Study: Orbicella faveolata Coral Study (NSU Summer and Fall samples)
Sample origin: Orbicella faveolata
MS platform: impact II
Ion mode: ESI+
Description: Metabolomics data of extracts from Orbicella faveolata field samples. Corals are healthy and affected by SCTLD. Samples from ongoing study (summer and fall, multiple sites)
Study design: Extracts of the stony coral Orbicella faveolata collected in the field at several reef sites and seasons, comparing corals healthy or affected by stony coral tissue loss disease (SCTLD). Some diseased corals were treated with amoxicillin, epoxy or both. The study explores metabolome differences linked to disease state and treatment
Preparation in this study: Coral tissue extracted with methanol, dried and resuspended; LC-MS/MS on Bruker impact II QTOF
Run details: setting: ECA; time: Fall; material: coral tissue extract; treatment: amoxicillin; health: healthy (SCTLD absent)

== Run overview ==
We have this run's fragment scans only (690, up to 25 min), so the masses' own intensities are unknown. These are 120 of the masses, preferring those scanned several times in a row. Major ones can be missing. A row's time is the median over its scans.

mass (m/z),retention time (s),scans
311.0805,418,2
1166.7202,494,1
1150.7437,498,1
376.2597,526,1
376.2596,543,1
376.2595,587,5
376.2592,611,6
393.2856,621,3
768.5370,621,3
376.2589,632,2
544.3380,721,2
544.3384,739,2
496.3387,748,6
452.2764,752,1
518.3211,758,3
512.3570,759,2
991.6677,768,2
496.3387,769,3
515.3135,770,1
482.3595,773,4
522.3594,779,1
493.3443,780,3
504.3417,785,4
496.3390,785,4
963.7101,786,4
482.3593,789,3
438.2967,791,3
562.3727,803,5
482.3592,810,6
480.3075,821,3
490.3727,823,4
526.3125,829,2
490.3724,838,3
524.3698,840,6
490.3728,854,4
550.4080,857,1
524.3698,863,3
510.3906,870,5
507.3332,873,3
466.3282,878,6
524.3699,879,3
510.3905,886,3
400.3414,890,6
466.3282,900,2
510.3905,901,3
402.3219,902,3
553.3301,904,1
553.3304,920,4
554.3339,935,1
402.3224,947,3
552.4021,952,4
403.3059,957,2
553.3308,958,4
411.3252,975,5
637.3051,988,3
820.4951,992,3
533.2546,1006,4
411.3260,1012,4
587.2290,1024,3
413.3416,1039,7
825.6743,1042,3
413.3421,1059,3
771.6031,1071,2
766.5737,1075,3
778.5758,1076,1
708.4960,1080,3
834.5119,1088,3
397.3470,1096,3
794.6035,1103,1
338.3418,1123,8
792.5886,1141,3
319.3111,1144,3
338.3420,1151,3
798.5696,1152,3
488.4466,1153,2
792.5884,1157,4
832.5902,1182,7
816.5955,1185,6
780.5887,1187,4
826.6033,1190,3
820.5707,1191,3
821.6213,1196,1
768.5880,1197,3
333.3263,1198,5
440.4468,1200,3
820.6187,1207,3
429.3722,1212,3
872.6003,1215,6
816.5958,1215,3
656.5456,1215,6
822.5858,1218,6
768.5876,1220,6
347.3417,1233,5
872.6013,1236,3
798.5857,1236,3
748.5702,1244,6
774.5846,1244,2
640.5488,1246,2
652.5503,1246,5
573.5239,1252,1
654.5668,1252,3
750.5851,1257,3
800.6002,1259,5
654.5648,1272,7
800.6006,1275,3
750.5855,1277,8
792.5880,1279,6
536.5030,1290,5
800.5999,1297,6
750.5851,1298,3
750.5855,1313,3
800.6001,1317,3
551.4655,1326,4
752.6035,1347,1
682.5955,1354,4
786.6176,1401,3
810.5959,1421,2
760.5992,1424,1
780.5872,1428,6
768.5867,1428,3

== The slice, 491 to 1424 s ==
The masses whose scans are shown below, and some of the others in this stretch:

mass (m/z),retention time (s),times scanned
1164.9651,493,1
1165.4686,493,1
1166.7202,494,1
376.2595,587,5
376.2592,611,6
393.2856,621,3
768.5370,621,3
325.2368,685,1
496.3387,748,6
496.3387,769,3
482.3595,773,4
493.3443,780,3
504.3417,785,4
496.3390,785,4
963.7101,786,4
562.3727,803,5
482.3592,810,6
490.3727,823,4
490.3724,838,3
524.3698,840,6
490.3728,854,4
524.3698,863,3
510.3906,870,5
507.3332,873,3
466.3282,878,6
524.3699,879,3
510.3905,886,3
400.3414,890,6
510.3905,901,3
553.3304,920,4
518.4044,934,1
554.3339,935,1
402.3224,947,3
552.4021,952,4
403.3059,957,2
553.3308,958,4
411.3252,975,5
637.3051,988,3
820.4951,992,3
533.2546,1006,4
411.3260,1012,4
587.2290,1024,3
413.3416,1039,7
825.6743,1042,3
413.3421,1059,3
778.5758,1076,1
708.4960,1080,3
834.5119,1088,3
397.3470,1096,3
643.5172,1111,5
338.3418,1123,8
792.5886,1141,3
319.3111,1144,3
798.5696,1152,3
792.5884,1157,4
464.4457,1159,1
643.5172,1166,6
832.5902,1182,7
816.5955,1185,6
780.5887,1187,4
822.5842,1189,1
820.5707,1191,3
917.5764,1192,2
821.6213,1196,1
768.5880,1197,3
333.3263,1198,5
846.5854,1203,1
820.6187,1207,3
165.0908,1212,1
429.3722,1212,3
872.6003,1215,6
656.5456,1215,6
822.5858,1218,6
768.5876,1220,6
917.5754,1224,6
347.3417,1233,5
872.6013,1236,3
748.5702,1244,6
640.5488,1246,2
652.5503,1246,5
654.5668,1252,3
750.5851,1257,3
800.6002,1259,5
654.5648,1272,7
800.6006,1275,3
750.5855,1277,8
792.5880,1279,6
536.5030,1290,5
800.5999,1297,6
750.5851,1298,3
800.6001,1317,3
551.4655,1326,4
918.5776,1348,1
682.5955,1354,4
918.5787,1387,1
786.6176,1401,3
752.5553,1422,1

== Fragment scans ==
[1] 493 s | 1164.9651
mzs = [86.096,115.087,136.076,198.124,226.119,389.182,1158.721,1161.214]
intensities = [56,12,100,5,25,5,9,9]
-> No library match. No confident formula. Fragments with one fitting formula: 136.076 C8H10NO+, 115.087 C5H11N2O+, 86.096 C5H12N+. Often a marker: 136.076 (tyrosine immonium), 86.096 (leucine or isoleucine immonium); isomers are possible.

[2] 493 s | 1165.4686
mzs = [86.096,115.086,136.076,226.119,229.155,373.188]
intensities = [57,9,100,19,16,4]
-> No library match. No confident formula. Fragments with one fitting formula: 115.086 C5H11N2O+, 86.096 C5H12N+. Often a marker: 86.096 (leucine or isoleucine immonium); isomers are possible.

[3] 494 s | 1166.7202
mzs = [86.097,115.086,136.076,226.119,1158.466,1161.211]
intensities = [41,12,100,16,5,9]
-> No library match. No confident formula. Fragments with one fitting formula: 136.076 C8H10NO+, 115.086 C5H11N2O+, 86.097 C5H12N+. Often a marker: 136.076 (tyrosine immonium), 86.097 (leucine or isoleucine immonium); isomers are possible.

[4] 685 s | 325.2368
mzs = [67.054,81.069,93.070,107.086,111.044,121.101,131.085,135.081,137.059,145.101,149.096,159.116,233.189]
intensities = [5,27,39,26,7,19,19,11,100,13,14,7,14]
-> A weak lead: MG 16:3, C19H32O4, [M+H]+.
Peaks: 67.054 C5H7+; 81.069 C6H9+; 93.070 C7H9+; 107.086 C8H11+; 111.044 C6H7O2+; 121.101 C9H13+; 131.085 C10H11+; 135.081 C9H11O+; 137.059 C8H9O2+; 145.101 C11H13+; 149.096 C10H13O+; 159.116 C12H15+; 233.189 C16H25O+ (loss of C3H8O3)

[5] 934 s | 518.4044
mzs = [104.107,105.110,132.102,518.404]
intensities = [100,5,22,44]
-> [M+H]+ of C28H55NO7; a weak lead is LDGCC 18:0, CCCCCCCCCCCCCCCCCC(=O)OCC(O)COC(OCC[N+](C)(C)C)C(=O)[O-] or something close to it.
Peaks: 104.107 C5H14NO+; 132.102 C6H14NO2+; 518.404 precursor

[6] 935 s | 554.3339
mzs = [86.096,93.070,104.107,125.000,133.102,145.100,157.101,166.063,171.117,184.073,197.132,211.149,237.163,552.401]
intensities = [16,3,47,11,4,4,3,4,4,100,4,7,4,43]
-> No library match. No confident formula. Fragments with one fitting formula: 104.107 C5H14NO+, 86.096 C5H12N+. Often a marker: 104.107 (choline); isomers are possible.

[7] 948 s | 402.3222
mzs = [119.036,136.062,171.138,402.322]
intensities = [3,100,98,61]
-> Likely formula C23H39N5O ([M+H]+, ion C23H40N5O+).
Chance of each structure for C23H39N5O [M+H]+: CCCCCCCCCCCCCCCCCC(=O)Nc1ncnc2nc[nH]c12 (in silico) 0.21; none of these 0.79
Peaks: 136.062 C5H6N5+; 402.322 precursor

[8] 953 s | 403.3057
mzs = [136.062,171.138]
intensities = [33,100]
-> Tentative composition C22H43O6+. A better scan would help confirm this.
Chance of each structure for C22H42O6 [M+H]+: Triethylene glycol bis(2-ethylhexanoate), CCCCC(CC)C(=O)OCCOCCOCCOC(=O)C(CC)CCCC 0.21; CCCCC(CC)C(=O)OC(C)OCCOC(C)OC(=O)C(CC)CCCC 0.03; none of these 0.76
Peaks: 171.138 C10H19O2+

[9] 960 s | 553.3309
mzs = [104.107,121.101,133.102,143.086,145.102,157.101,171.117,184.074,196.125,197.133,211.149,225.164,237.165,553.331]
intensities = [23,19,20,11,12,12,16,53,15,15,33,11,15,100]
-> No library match. No confident formula. Fragments with one fitting formula: 171.117 C13H15+, 157.101 C12H13+, 145.102 C11H13+, 143.086 C11H11+, 133.102 C10H13+, 121.101 C9H13+, 104.107 C5H14NO+. Often a marker: 104.107 (choline); isomers are possible.

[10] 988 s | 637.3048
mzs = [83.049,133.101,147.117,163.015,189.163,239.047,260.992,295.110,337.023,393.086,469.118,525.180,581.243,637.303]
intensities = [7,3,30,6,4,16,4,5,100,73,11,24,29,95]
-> Tentatively CC(C)(C)c1ccc(OP2(=O)OCC3(CO2)COP(=O)(Oc2ccc(C(C)(C)C)cc2C(C)(C)C)OC3)c(C(C)(C)C)c1 (C33H50O8P2, [M+H]+).
Chance of each structure for C33H50O8P2 [M+H]+: CC(C)(C)c1ccc(OP2(=O)OCC3(CO2)COP(=O)(Oc2ccc(C(C)(C)C)cc2C(C)(C)C)OC3)c(C(C)(C)C)c1 0.63; none of these 0.37
Peaks: 83.049 C5H7O+; 147.117 C11H15+; 163.015 C5H8O4P+; 189.163 C14H21+; 239.047 C11H12O4P+; 260.992 C5H11O8P2+; 393.086 C15H23O8P2+; 469.118 C21H27O8P2+; 525.180 C25H35O8P2+; 581.243 C29H43O8P2+ (loss of C4H8); 637.303 precursor

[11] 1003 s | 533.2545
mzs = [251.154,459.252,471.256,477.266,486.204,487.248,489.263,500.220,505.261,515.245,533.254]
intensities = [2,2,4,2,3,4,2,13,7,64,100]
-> Likely formula C33H32N4O3 ([M+H]+, ion C33H33N4O3+). Likely class: Tetrapyrroles and derivatives.
Peaks: 471.256 C32H31N4+ (loss of CH2O3); 487.248 C32H31N4O+ (loss of CH2O2); 500.220 C32H28N4O2+•; 505.261 C32H33N4O2+ (loss of CO); 515.245 C33H31N4O2+ (loss of H2O); 533.254 precursor

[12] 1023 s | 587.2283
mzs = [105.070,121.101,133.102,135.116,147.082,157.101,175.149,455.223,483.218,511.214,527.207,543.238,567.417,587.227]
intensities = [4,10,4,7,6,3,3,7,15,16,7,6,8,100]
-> Tentative composition C35H31N4O5+. A better scan would help confirm this.
Chance of each structure for C35H30N4O5 [M+H]+: C=CC1=C(C)c2cc3[nH]c(c(C=CC(=O)O)c3C)c3c4nc(cc5[nH]c(cc1n2)c(C)c5C=C)C(C)=C4C(=O)C3C(=O)OC 0.23; none of these 0.77
Peaks: 105.070 C8H9+; 121.101 C9H13+; 133.102 C10H13+; 135.116 C10H15+; 157.101 C12H13+; 175.149 C13H19+; 511.214 C33H27N4O2+ (loss of C2H4O3); 527.207 C33H27N4O3+ (loss of C2H4O2); 543.238 C34H31N4O3+ (loss of CO2); 587.227 precursor

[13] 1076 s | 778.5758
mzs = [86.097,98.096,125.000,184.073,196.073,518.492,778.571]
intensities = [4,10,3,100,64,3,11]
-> Tentative composition C45H81NO7P+.
Peaks: 98.096 C6H12N+; 196.073 C6H15NO4P+; 778.571 precursor

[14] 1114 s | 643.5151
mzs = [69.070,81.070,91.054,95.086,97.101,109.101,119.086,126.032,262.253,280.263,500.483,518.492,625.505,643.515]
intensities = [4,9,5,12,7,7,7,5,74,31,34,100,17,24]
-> Likely formula C36H71N2O5P ([M+H]+, ion C36H72N2O5P+).
Chance of each structure for C36H71N2O5P [M+H]+: CCCCCCCCCC=CCCC=CC(O)C(COP(=O)(O)CCN)NC(=O)CCCCCCCCCCCCCCC 0.57; none of these 0.43
Peaks: 81.070 C6H9+; 91.054 C7H7+; 95.086 C7H11+; 97.101 C7H13+; 109.101 C8H13+; 119.086 C9H11+; 126.032 C2H9NO3P+; 262.253 C18H32N+; 280.263 C18H34NO+; 500.483 C34H62NO+; 518.492 C34H64NO2+; 625.505 C36H70N2O4P+ (loss of H2O); 643.515 precursor

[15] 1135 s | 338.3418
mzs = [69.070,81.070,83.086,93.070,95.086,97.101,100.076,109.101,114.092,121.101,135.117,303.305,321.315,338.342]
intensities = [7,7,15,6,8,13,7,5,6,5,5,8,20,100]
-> Likely formula C22H43NO ([M+H]+, ion C22H44NO+). Likely class: Fatty Acyls.
Peaks: 69.070 C5H9+; 81.070 C6H9+; 83.086 C6H11+; 93.070 C7H9+; 95.086 C7H11+; 97.101 C7H13+; 100.076 C5H10NO+; 109.101 C8H13+; 114.092 C6H12NO+; 121.101 C9H13+; 135.117 C10H15+; 303.305 C22H39+ (loss of H2O + NH3); 321.315 C22H41O+ (loss of NH3); 338.342 precursor

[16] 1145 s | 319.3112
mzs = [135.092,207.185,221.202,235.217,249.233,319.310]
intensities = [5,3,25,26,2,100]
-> Tentative composition C21H39N2+.
Peaks: 135.092 C8H11N2+; 207.185 C13H23N2+; 221.202 C14H25N2+ (loss of C7H14); 235.217 C15H27N2+ (loss of C6H12); 249.233 C16H29N2+ (loss of C5H10); 319.310 precursor

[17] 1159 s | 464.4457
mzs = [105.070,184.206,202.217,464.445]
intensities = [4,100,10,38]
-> Tentative composition C30H58NO2+.
Peaks: 105.070 C8H9+; 184.206 C12H26N+; 202.217 C12H28NO+; 464.445 precursor

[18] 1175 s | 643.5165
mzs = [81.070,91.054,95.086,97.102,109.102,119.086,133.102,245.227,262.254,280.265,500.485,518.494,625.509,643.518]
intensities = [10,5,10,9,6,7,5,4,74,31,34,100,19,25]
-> Likely formula C36H71N2O5P ([M+H]+, ion C36H72N2O5P+).
Chance of each structure for C36H71N2O5P [M+H]+: CCCCCCCCCC=CCCC=CC(O)C(COP(=O)(O)CCN)NC(=O)CCCCCCCCCCCCCCC 0.57; none of these 0.43
Peaks: 81.070 C6H9+; 91.054 C7H7+; 95.086 C7H11+; 97.102 C7H13+; 109.102 C8H13+; 119.086 C9H11+; 133.102 C10H13+; 245.227 C18H29+; 262.254 C18H32N+; 280.265 C18H34NO+; 500.485 C34H62NO+; 518.494 C34H64NO2+; 625.509 C36H70N2O4P+ (loss of H2O); 643.518 precursor

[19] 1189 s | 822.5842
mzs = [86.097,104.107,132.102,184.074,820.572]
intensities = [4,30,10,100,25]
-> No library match. No confident formula. Fragments with one fitting formula: 132.102 C6H14NO2+, 104.107 C5H14NO+. Often a marker: 104.107 (choline); isomers are possible.

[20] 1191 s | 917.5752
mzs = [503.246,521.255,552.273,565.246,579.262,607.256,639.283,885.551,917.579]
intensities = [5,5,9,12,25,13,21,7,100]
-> Likely formula C56H76N4O7 ([M+H]+, ion C56H77N4O7+). Likely class: Tetrapyrroles and derivatives. A better scan would help confirm this.
Chance of each structure for C56H76N4O7 [M+H]+: C=Cc1c(C)c2cc3nc(c4c5nc(cc6[nH]c(cc1[nH]2)c(C)c6CC)C(C)=C5C(=O)OC4(OC)C(=O)OC)C(CCC(=O)OCC=C(C)CCCC(C)CCCC(C)CCCC(C)C)C3C 0.29; C=Cc1c2[nH]c(c1C)C=C1N=C(C(=C(O)C(=O)OC)C3=NC(=CC4=NC(=C2)C(C)=C4CC)C(C)=C3C(=O)OC)C(CCC(=O)OCC=C(C)CCCC(C)CCCC(C)CCCC(C)C)C1C 0.20; none of these 0.51
Peaks: 565.246 C33H33N4O5+; 579.262 C34H35N4O5+; 607.256 C35H35N4O6+; 639.283 C36H39N4O7+; 885.551 C55H73N4O6+ (loss of CH4O); 917.579 precursor

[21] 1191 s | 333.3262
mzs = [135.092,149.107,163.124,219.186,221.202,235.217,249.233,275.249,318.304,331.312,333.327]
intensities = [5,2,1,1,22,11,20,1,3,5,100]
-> Likely formula C22H40N2 ([M+H]+, ion C22H41N2+). A better scan would help confirm this.
Chance of each structure for C22H40N2 [M+H]+: 2,3-dimethyl-5,6-dioctylpyrazine, CCCCCCCCc1nc(C)c(C)nc1CCCCCCCC 0.15; 2,5-dimethyl-3,6-dioctylpyrazine, CCCCCCCCc1nc(C)c(CCCCCCCC)nc1C 0.10; 2,6-dimethyl-3,5-dioctylpyrazine, CCCCCCCCc1nc(CCCCCCCC)c(C)nc1C 0.06; 2,5-dimethyl-4,6-dioctylpyrimidine, CCCCCCCCc1nc(C)nc(CCCCCCCC)c1C 0.04; none of these 0.65
Peaks: 135.092 C8H11N2+; 149.107 C9H13N2+; 221.202 C14H25N2+; 235.217 C15H27N2+ (loss of C7H14); 249.233 C16H29N2+ (loss of C6H12); 275.249 C18H31N2+ (loss of C4H10); 333.327 precursor

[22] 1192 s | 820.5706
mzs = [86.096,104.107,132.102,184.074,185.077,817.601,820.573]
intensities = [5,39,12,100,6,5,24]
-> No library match. No confident formula. Fragments with one fitting formula: 132.102 C6H14NO2+, 104.107 C5H14NO+, 86.096 C5H12N+. Often a marker: 104.107 (choline); isomers are possible.

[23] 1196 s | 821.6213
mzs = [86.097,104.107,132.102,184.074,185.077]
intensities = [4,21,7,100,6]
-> Likely the lipid PC O-40:6 (C48H86NO7P, [M+H]+). The selected precursor is its M+1 isotope peak.

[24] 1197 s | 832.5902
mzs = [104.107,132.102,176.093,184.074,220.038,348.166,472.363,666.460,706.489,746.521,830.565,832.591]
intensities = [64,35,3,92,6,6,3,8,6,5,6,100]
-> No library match. No confident formula. Fragments with one fitting formula: 132.102 C6H14NO2+, 104.107 C5H14NO+. Often a marker: 104.107 (choline); isomers are possible.

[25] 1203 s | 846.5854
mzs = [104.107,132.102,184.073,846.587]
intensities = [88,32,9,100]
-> Tentative composition C52H80NO8+.
Peaks: 104.107 C5H14NO+; 132.102 C6H14NO2+; 846.587 precursor

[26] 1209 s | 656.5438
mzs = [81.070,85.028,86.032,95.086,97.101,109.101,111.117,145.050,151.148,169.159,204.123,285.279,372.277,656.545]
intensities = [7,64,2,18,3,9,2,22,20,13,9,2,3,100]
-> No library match. No confident formula. Fragments with one fitting formula: 169.159 C11H21O+, 151.148 C11H19+, 109.101 C8H13+, 95.086 C7H11+, 85.028 C4H5O2+, 81.070 C6H9+.

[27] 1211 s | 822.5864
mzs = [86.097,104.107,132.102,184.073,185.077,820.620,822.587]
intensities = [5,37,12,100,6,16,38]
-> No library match. No confident formula. Fragments with one fitting formula: 132.102 C6H14NO2+, 104.107 C5H14NO+. Often a marker: 104.107 (choline); isomers are possible.

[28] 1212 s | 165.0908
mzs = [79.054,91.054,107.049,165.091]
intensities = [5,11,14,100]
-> Likely formula C10H12O2 ([M+H]+, ion C10H13O2+).
Chance of each structure for C10H12O2 [M+H]+: 4-Methyl-2-phenyl-1,3-dioxolane, CC1COC(c2ccccc2)O1 0.32; Eugenol, C=CCc1ccc(O)c(OC)c1 0.06; 2-phenyl-1,3-dioxane, c1ccc(C2OCCCO2)cc1 0.05; none of these 0.57
Peaks: 79.054 C6H7+ (loss of C4H6O2); 91.054 C7H7+ (loss of C3H6O2); 107.049 C7H7O+ (loss of C3H6O); 165.091 precursor

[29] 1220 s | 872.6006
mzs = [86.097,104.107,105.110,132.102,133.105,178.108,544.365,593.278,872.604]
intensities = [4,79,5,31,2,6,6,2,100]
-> Tentative composition C54H82NO8+.
Peaks: 86.097 C5H12N+; 104.107 C5H14NO+; 132.102 C6H14NO2+; 178.108 C7H16NO4+; 544.365 C32H50NO6+; 872.604 precursor

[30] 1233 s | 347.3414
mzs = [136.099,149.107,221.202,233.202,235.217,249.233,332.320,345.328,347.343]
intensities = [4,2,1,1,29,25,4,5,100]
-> Tentative composition C23H43N2+.
Peaks: 136.099 C8H12N2+•; 149.107 C9H13N2+; 233.202 C15H25N2+; 235.217 C15H27N2+; 249.233 C16H29N2+ (loss of C7H14); 332.320 C22H40N2+•; 347.343 precursor

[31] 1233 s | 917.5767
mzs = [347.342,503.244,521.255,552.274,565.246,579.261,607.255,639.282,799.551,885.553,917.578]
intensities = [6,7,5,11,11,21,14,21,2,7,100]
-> Likely formula C56H76N4O7 ([M+H]+, ion C56H77N4O7+). A better scan would help confirm this.
Chance of each structure for C56H76N4O7 [M+H]+: C=Cc1c(C)c2cc3nc(c4c5nc(cc6[nH]c(cc1[nH]2)c(C)c6CC)C(C)=C5C(=O)OC4(OC)C(=O)OC)C(CCC(=O)OCC=C(C)CCCC(C)CCCC(C)CCCC(C)C)C3C 0.29; C=Cc1c2[nH]c(c1C)C=C1N=C(C(=C(O)C(=O)OC)C3=NC(=CC4=NC(=C2)C(C)=C4CC)C(C)=C3C(=O)OC)C(CCC(=O)OCC=C(C)CCCC(C)CCCC(C)CCCC(C)C)C1C 0.20; none of these 0.51
Peaks: 347.342 C23H43N2+; 552.274 C35H38NO5+; 565.246 C33H33N4O5+; 579.261 C34H35N4O5+; 607.255 C35H35N4O6+; 639.282 C36H39N4O7+; 885.553 C55H73N4O6+ (loss of CH4O); 917.578 precursor

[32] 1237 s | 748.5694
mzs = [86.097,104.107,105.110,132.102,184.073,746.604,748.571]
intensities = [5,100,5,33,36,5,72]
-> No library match. Tentative formulas, best first: C44H78NO8+ 0.41. Fragments with one fitting formula: 104.107 C5H14NO+, 86.097 C5H12N+. Often a marker: 104.107 (choline); isomers are possible.

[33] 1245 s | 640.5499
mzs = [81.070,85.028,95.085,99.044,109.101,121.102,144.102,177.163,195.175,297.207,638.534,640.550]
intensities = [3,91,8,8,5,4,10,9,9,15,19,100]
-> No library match. Tentative formulas, best first: C38H74NO6+ 0.88. Under C38H74NO6+: fragment formulas: 297.207 C17H29O4+, 195.175 C13H23O+, 177.163 C13H21+, 121.102 C9H13+, 109.101 C8H13+, 99.044 C5H7O2+, 95.085 C7H11+, 85.028 C4H5O2+.

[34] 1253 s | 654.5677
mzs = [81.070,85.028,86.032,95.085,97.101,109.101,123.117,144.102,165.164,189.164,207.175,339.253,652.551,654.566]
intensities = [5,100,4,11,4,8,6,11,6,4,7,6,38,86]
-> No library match. Tentative formulas, best first: C39H76NO6+ 0.66. Under C39H76NO6+: peaks explained: 339.253 C20H35O4+, 207.175 C14H23O+, 165.164 C12H21+, 123.117 C9H15+, 109.101 C8H13+, 97.101 C7H13+, 95.085 C7H11+, 85.028 C4H5O2+, 81.070 C6H9+.

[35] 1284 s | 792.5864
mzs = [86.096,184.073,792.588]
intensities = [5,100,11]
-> Likely the lipid PC O-38:6 (C46H82NO7P, [M+H]+).
Peaks: 86.096 C5H12N+; 792.588 precursor

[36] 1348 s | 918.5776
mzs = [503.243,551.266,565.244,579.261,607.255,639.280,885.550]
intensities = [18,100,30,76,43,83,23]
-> [M+H]+ of C56H76N4O7; a weak lead is C=Cc1c(C)c2cc3nc(c4c5nc(cc6[nH]c(cc1[nH]2)c(C)c6CC)C(C)=C5C(=O)OC4(OC)C(=O)OC)C(CCC(=O)OCC=C(C)CCCC(C)CCCC(C)CCCC(C)C)C3C or something close to it. The selected precursor is its M+1 isotope peak.

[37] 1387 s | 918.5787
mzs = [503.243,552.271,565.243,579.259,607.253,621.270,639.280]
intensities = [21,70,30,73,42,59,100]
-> Likely formula C56H76N4O7 ([M+H]+, ion C56H77N4O7+). The selected precursor is its M+1 isotope peak.

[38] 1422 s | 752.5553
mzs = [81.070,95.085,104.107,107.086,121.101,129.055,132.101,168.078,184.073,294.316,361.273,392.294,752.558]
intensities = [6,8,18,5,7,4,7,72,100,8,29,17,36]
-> Tentative composition C43H79NO7P+. Likely class: Glycerophospholipids.
Peaks: 81.070 C6H9+; 95.085 C7H11+; 104.107 C5H14NO+; 107.086 C8H11+; 121.101 C9H13+; 129.055 C6H9O3+; 132.101 C6H14NO2+; 168.078 C5H15NO3P+; 294.316 C20H40N+; 361.273 C23H37O3+; 752.558 precursor

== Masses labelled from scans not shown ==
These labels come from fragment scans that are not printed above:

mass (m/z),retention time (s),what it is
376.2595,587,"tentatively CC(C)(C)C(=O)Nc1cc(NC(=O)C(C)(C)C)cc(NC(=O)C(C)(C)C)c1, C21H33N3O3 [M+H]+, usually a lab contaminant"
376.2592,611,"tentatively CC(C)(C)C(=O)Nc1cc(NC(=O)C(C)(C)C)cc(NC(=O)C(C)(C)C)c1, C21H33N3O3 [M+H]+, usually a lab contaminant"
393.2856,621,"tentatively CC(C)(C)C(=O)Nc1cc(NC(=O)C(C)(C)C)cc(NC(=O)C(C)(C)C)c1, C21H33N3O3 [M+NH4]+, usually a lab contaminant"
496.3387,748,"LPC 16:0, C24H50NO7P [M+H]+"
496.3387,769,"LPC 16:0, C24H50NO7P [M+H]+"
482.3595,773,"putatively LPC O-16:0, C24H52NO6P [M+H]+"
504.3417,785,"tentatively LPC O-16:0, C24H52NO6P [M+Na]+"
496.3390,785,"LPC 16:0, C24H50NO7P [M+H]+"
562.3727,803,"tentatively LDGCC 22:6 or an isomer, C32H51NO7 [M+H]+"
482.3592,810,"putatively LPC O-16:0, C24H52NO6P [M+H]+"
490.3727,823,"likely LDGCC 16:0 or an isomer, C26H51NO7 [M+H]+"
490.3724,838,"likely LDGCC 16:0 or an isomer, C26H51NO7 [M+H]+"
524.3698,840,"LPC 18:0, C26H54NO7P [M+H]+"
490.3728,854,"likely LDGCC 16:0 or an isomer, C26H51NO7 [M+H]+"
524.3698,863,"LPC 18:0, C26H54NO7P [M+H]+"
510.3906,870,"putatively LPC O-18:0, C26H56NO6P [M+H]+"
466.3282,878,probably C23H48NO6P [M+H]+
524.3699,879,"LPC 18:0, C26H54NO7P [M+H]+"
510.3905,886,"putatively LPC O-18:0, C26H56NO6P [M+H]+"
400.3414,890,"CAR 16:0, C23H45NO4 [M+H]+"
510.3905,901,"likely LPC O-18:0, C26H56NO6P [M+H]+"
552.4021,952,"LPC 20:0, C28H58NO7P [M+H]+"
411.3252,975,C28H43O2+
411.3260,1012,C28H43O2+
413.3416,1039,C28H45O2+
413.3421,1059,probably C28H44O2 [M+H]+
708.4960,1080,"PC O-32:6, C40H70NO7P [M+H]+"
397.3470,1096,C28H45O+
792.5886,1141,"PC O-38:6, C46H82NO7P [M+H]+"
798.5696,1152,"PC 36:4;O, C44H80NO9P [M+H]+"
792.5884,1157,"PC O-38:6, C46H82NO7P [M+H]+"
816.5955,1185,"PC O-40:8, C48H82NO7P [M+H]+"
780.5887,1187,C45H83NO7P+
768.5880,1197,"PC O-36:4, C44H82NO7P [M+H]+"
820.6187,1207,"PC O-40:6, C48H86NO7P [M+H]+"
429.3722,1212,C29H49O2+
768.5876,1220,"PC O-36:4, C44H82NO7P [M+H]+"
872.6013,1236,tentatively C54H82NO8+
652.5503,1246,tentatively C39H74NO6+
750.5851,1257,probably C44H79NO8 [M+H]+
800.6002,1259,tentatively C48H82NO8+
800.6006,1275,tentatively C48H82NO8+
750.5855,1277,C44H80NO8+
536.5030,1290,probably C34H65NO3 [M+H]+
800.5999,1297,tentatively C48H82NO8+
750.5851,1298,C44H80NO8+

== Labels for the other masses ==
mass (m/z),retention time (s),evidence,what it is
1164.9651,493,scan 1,unassigned
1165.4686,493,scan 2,unassigned
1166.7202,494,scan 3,unassigned
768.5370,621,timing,"probably [2M+NH4]+ of the molecule that gives 393.2856 (C21H33N3O3), usually a lab contaminant"
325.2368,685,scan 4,"tentatively MG 16:3, C19H32O4 [M+H]+"
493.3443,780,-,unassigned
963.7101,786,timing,probably [2M+H]+ of the molecule that gives 504.3417 (tentatively LPC O-16:0)
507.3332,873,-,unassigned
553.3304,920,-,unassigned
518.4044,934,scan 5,"tentatively LDGCC 18:0 or an isomer, C28H55NO7 [M+H]+"
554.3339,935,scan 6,unassigned
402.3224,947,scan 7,probably C23H39N5O [M+H]+
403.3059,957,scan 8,tentatively C22H43O6+
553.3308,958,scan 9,unassigned
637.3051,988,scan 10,"tentatively CC(C)(C)c1ccc(OP2(=O)OCC3(CO2)COP(=O)(Oc2ccc(C(C)(C)C)cc2C(C)(C)C)OC3)c(C(C)(C)C)c1, C33H50O8P2 [M+H]+, usually a lab contaminant"
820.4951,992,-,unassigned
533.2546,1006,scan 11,probably C33H32N4O3 [M+H]+
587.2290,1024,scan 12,tentatively C35H31N4O5+
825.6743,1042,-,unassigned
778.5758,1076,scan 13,tentatively C45H81NO7P+
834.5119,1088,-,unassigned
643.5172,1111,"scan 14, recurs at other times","probably C36H71N2O5P [M+H]+ (perhaps background, or a peak's tail)"
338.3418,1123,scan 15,probably C22H43NO [M+H]+
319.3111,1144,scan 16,tentatively C21H39N2+
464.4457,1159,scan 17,tentatively C30H58NO2+
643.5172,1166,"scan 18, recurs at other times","probably C36H71N2O5P [M+H]+ (perhaps background, or a peak's tail)"
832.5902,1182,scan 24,unassigned
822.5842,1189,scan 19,unassigned
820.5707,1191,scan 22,unassigned
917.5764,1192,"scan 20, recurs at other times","probably C56H76N4O7 [M+H]+ (perhaps background, or a peak's tail)"
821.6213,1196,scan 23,perhaps an isotope peak of C48H87NO7P+
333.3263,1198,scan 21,probably C22H40N2 [M+H]+
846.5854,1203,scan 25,tentatively C52H80NO8+
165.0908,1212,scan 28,probably C10H12O2 [M+H]+
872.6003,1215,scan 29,tentatively C54H82NO8+
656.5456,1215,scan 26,unassigned
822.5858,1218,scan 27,unassigned
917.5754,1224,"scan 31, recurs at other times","probably C56H76N4O7 [M+H]+ (perhaps background, or a peak's tail)"
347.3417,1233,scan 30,tentatively C23H43N2+
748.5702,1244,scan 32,unassigned
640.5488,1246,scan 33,unassigned
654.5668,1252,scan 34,unassigned
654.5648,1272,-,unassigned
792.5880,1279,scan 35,"likely PC O-38:6, C46H82NO7P [M+H]+"
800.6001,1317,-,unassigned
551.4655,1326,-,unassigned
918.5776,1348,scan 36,perhaps an isotope peak of C56H77N4O7+
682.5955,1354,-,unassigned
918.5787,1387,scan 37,perhaps an isotope peak of C56H77N4O7+
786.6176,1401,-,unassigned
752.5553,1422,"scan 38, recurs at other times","tentatively C43H79NO7P+ (perhaps background, or a peak's tail)"

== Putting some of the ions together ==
- At 621 s, 2 masses probably come from one molecule, tentatively CC(C)(C)C(=O)Nc1cc(NC(=O)C(C)(C)C)cc(NC(=O)C(C)(C)C)c1 (C21H33N3O3), usually a lab contaminant: 393.2856 [M+NH4]+ and 768.5370 [2M+NH4]+.
- At 785 s, 2 masses probably come from one molecule, tentatively LPC O-16:0 (C24H52NO6P): 504.3417 [M+Na]+ and 963.7101 [2M+H]+.